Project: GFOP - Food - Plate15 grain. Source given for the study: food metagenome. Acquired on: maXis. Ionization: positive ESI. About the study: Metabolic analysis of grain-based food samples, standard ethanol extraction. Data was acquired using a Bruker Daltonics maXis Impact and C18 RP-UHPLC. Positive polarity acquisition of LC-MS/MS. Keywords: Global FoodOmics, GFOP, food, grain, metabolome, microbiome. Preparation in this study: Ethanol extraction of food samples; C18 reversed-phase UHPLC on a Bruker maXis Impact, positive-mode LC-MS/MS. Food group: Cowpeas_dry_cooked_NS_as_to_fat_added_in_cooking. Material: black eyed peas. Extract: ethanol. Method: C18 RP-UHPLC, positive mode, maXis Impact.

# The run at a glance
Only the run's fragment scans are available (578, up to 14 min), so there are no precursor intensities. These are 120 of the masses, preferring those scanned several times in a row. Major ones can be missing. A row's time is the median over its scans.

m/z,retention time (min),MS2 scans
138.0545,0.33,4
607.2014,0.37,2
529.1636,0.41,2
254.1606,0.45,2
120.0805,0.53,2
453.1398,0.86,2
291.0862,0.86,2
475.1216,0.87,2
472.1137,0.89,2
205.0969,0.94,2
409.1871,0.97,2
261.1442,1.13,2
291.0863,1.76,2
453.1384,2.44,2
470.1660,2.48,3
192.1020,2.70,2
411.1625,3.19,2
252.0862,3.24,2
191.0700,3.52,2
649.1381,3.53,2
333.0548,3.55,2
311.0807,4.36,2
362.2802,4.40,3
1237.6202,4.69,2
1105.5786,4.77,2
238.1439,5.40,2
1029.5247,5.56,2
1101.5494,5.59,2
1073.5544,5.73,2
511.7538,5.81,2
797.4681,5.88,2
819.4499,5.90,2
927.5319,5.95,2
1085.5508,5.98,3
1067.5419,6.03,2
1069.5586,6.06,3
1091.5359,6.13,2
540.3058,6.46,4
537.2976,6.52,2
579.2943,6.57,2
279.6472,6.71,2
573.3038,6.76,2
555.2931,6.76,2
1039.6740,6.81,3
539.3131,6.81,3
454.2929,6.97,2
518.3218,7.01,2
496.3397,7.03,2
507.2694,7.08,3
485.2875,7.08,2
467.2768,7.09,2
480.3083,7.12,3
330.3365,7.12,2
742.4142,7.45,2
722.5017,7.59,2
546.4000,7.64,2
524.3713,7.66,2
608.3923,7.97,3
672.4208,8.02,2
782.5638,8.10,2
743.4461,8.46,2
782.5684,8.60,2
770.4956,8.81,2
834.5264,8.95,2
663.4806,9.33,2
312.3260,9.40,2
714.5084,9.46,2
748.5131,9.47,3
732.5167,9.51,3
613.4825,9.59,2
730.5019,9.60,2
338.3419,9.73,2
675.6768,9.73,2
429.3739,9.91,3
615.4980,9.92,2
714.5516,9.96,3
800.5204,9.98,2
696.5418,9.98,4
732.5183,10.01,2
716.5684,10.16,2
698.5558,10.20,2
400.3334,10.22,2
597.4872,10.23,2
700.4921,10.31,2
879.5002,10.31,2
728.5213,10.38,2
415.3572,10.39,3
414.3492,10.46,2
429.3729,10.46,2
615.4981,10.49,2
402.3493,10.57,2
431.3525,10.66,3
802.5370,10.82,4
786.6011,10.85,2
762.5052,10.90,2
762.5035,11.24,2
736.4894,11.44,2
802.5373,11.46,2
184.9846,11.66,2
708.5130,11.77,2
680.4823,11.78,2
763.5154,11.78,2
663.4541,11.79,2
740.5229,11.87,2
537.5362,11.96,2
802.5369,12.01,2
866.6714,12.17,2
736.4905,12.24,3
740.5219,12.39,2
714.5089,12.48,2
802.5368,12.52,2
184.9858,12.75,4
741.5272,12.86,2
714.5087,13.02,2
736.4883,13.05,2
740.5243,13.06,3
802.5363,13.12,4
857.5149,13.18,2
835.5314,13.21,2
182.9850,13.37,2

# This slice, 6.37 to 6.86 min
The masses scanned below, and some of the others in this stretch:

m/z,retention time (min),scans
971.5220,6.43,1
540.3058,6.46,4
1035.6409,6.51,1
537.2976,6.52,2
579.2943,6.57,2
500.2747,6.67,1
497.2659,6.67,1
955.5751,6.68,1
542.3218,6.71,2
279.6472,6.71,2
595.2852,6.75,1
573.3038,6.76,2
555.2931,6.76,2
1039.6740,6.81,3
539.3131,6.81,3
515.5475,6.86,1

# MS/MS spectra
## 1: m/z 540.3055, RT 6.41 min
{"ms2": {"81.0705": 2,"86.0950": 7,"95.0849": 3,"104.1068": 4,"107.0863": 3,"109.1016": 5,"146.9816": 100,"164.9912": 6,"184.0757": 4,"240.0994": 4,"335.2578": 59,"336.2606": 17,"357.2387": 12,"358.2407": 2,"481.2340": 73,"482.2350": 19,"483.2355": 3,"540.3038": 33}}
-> Likely formula C26H48NO7P ([M+Na]+, ion C26H48NNaO7P+).
Peaks:
m/z 109.1016 C8H13+
m/z 146.9816 C2H5NaO4P+
m/z 164.9912 C2H7NaO5P+
m/z 184.0757 C12H10NO+
m/z 335.2578 C21H35O3+
m/z 481.2340 C23H39NaO7P+
m/z 540.3038 precursor

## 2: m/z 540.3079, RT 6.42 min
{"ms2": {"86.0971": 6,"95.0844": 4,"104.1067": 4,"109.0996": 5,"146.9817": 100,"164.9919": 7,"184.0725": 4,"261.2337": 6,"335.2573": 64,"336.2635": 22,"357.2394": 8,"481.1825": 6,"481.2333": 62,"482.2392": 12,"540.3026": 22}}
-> Likely formula C26H48NO7P ([M+Na]+, ion C26H48NNaO7P+).
Peaks:
m/z 86.0971 C5H12N+
m/z 146.9817 C2H5NaO4P+
m/z 164.9919 C2H7NaO5P+
m/z 335.2573 C21H35O3+
m/z 481.2333 C23H39NaO7P+
m/z 540.3026 precursor

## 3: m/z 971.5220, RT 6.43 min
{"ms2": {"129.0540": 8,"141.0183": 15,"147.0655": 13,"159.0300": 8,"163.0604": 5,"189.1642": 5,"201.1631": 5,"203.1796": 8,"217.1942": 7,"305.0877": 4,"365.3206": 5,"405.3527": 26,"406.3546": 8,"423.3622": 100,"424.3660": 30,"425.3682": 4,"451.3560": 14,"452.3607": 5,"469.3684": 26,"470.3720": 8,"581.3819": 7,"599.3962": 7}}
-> Likely formula C49H78O19 ([M+H]+, ion C49H79O19+).
Peaks:
m/z 129.0540 C6H9O3+
m/z 141.0183 C6H5O4+
m/z 147.0655 C6H11O4+
m/z 163.0604 C6H11O5+
m/z 189.1642 C14H21+
m/z 201.1631 C15H21+
m/z 203.1796 C15H23+
m/z 217.1942 C16H25+
m/z 365.3206 C27H41+
m/z 405.3527 C30H45+
m/z 423.3622 C30H47O+
m/z 451.3560 C31H47O2+
m/z 469.3684 C31H49O3+
m/z 581.3819 C36H53O6+

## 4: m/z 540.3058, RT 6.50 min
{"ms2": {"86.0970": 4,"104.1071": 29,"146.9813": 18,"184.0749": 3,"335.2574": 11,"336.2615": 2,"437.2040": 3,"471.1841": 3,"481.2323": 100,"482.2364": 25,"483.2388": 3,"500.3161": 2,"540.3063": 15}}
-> Likely formula C26H48NO7P ([M+Na]+, ion C26H48NNaO7P+). Class: Glycerophospholipids.
Peaks:
m/z 104.1071 C5H14NO+
m/z 146.9813 C2H5NaO4P+
m/z 335.2574 C21H35O3+
m/z 481.2323 C23H39NaO7P+
m/z 540.3063 precursor

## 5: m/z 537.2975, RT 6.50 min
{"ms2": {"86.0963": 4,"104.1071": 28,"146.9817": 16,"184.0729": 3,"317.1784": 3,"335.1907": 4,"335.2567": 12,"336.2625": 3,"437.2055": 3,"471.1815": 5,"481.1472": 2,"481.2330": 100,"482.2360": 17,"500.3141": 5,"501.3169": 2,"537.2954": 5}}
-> Losses from the precursor: C4H8 to 481.2330. Small ions: 104.1071 C5H14NO+.

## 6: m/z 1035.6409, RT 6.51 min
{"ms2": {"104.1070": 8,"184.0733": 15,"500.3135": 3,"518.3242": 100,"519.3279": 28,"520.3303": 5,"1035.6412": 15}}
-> Comes out with scan 1, and together they fit one molecule, C26H48NO7P, as [M+Na]+ there and [2M+H]+ here. The ion is then C52H97N2O14P2+.
Peaks:
m/z 104.1070 C5H14NO+
m/z 184.0733 C5H15NO4P+
m/z 1035.6412 precursor

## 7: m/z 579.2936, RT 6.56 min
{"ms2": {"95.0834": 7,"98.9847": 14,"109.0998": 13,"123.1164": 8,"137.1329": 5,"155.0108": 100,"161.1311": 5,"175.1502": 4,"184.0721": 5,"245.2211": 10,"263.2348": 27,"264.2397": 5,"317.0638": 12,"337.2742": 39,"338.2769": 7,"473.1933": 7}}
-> Best ion formula, uncertain: C27H48O11P+.
Peaks:
m/z 98.9847 H4O4P+
m/z 123.1164 C9H15+
m/z 137.1329 C10H17+
m/z 155.0108 C3H8O5P+
m/z 317.0638 C9H18O10P+
m/z 337.2742 C21H37O3+

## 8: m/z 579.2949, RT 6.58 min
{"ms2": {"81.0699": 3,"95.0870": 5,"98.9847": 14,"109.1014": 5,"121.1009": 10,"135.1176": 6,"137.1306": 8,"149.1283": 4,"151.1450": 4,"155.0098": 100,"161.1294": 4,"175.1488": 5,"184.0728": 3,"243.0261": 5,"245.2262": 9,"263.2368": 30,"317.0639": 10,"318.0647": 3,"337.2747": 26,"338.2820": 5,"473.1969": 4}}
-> Best ion formula, uncertain: C27H48O11P+.
Peaks:
m/z 98.9847 H4O4P+
m/z 109.1014 C8H13+
m/z 121.1009 C9H13+
m/z 135.1176 C10H15+
m/z 155.0098 C3H8O5P+
m/z 175.1488 C13H19+
m/z 243.0261 C6H12O8P+
m/z 245.2262 C18H29+
m/z 263.2368 C18H31O+
m/z 337.2747 C21H37O3+

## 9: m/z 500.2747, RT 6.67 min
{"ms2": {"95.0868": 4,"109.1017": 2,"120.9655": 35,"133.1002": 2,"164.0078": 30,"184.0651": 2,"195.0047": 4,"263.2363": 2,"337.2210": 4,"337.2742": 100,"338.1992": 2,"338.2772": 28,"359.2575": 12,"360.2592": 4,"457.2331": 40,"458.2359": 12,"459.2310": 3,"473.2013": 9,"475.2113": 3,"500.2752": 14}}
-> [M+Na]+ of LPE 18:2, C23H44NO7P.
Peaks:
m/z 164.0078 C2H8NNaO4P+
m/z 337.2742 C21H37O3+
m/z 457.2331 C21H39NaO7P+
m/z 500.2752 precursor

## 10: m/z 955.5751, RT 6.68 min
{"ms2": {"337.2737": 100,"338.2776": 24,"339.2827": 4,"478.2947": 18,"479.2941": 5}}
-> Appears at about the same time as scan 9, and the two masses fit one molecule, C23H44NO7P, as [M+Na]+ there and [2M+H]+ here. So this ion is probably C46H89N2O14P2+.
Peaks:
m/z 337.2737 C21H37O3+
m/z 478.2947 C30H40NO4+

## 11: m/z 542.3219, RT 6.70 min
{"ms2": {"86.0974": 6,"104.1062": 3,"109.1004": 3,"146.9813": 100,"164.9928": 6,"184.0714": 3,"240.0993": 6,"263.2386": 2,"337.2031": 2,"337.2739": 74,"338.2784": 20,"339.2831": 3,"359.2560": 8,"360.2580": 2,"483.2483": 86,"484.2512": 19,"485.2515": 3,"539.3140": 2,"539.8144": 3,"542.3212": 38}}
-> Likely formula C26H50NO7P ([M+Na]+, ion C26H50NNaO7P+).
Peaks:
m/z 146.9813 C2H5NaO4P+
m/z 164.9928 C2H7NaO5P+
m/z 337.2739 C21H37O3+
m/z 359.2560 C21H36NaO3+
m/z 483.2483 C23H41NaO7P+

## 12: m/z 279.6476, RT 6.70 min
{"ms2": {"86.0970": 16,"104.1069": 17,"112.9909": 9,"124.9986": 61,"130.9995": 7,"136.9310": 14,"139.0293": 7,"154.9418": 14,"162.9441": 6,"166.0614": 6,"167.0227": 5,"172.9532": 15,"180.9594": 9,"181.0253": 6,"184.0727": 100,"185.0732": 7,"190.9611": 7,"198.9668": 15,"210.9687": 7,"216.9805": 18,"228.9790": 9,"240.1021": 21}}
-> Not annotated.

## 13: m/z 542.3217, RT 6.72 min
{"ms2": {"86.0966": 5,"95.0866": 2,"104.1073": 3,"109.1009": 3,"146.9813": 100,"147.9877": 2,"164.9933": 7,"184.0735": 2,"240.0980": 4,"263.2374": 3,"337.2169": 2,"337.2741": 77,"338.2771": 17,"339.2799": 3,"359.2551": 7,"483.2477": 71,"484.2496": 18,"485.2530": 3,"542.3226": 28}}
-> Likely formula C26H50NO7P ([M+Na]+, ion C26H50NNaO7P+).
Peaks:
m/z 86.0966 C5H12N+
m/z 146.9813 C2H5NaO4P+
m/z 337.2741 C21H37O3+
m/z 359.2551 C21H36NaO3+
m/z 483.2477 C23H41NaO7P+
m/z 542.3226 precursor

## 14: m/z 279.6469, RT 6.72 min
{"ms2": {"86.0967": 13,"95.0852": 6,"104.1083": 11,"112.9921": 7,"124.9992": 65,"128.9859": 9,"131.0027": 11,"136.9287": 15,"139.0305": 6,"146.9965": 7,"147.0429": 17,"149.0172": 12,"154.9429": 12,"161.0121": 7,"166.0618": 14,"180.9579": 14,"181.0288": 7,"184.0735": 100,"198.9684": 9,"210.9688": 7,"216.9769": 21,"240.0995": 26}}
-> Unknown.

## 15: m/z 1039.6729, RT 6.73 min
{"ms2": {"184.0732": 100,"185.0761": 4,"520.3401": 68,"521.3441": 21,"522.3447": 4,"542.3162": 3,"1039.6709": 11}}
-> Best ion formula, uncertain: C52H101N2O14P2+.
Peaks:
m/z 184.0732 C5H15NO4P+
m/z 1039.6709 precursor

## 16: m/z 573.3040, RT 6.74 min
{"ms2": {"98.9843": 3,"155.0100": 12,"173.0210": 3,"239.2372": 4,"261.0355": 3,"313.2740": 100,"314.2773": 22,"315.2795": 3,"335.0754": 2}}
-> Likely the lipid LPI 16:0 (C25H49O12P, [M+H]+).
Peaks:
m/z 155.0100 C3H8O5P+
m/z 239.2372 C16H31O+
m/z 313.2740 C19H37O3+

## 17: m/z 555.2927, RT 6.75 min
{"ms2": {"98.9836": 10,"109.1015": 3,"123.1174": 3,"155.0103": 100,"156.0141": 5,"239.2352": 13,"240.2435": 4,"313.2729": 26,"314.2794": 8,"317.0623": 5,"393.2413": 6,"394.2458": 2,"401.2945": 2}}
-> Likely the lipid LPI 16:0 (C25H49O12P, [M+H-H2O]+).
Peaks:
m/z 98.9836 H4O4P+
m/z 155.0103 C3H8O5P+
m/z 313.2729 C19H37O3+
m/z 317.0623 C9H18O10P+

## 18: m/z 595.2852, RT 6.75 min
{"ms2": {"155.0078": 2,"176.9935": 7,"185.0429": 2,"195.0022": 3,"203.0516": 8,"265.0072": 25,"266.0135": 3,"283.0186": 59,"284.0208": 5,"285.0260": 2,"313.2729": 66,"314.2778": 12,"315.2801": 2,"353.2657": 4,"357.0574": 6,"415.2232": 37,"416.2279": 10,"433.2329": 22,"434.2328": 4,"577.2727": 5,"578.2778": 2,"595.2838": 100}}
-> Appears at about the same time as scan 16, and together they fit one molecule, C25H49O12P, as [M+H]+ there and [M+Na]+ here. Likely the lipid LPI 16:0 (C25H49O12P, [M+Na]+).
Peaks:
m/z 195.0022 C3H9NaO6P+
m/z 203.0516 C6H12NaO6+
m/z 265.0072 C6H11NaO8P+
m/z 283.0186 C6H13NaO9P+
m/z 313.2729 C19H37O3+
m/z 353.2657 C19H38NaO4+
m/z 357.0574 C11H18O11P+
m/z 415.2232 C19H37NaO6P+
m/z 433.2329 C19H39NaO7P+
m/z 577.2727 C25H47NaO11P+
m/z 595.2838 precursor

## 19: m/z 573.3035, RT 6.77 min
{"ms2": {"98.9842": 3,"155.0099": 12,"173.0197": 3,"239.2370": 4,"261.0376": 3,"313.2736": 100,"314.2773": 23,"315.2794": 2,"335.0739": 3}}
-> Likely the lipid LPI 16:0 (C25H49O12P, [M+H]+).
Peaks:
m/z 155.0099 C3H8O5P+
m/z 313.2736 C19H37O3+

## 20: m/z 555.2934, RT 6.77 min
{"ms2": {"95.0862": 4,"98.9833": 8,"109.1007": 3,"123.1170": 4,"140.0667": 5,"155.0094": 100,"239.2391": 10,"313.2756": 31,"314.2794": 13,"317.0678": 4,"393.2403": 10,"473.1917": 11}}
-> Likely the lipid LPI 16:0 (C25H49O12P, [M+H-H2O]+).
Peaks:
m/z 95.0862 C7H11+
m/z 98.9833 H4O4P+
m/z 155.0094 C3H8O5P+
m/z 393.2403 C19H38O6P+

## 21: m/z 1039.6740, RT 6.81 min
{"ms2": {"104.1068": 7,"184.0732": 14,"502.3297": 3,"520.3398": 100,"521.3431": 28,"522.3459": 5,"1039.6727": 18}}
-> Best ion formula, uncertain: C52H101N2O14P2+. Much of the strong signal is not assigned to this ion.

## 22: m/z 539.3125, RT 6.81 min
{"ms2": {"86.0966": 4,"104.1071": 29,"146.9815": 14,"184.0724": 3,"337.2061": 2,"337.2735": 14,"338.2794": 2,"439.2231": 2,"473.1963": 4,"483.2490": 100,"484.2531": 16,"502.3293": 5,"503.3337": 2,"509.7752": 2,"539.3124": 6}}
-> Losses from the precursor: C4H8 to 483.2490. Small ions: 104.1071 C5H14NO+.

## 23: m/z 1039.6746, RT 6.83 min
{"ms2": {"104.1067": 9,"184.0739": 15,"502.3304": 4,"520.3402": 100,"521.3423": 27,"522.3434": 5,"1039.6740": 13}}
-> Best ion formula, uncertain: C52H101N2O14P2+. Much of the strong signal is not assigned to this ion.

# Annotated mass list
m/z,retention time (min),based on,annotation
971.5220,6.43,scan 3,probably C49H78O19 [M+H]+
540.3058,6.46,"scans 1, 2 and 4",probably C26H48NO7P [M+Na]+
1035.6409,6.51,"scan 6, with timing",probably [2M+H]+ of the molecule that gives 540.3058 (C26H48NO7P)
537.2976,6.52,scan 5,unknown
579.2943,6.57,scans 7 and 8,tentatively C27H48O11P+
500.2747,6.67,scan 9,"LPE 18:2, C23H44NO7P [M+Na]+"
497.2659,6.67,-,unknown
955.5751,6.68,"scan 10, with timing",probably [2M+H]+ of the molecule that gives 500.2747 (LPE 18:2)
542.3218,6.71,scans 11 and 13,probably C26H50NO7P [M+Na]+
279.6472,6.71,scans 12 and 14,unknown
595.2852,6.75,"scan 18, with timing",probably [M+Na]+ of the molecule that gives 573.3038 (likely LPI 16:0)
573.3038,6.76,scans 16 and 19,"likely LPI 16:0, C25H49O12P [M+H]+"
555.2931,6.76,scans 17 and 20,"likely LPI 16:0, C25H49O12P [M+H-H2O]+"
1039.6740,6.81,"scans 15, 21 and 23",tentatively C52H101N2O14P2+
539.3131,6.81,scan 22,unknown
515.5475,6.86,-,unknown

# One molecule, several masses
- At 6.46 min, 2 masses probably come from one molecule, C26H48NO7P: 540.3058 [M+Na]+ and 1035.6409 [2M+H]+.
- At 6.67 min, 2 masses probably come from one molecule, LPE 18:2 (C23H44NO7P): 500.2747 [M+Na]+ and 955.5751 [2M+H]+.
- At 6.76 min, 2 masses probably come from one molecule, likely LPI 16:0 (C25H49O12P): 573.3038 [M+H]+ and 595.2852 [M+Na]+.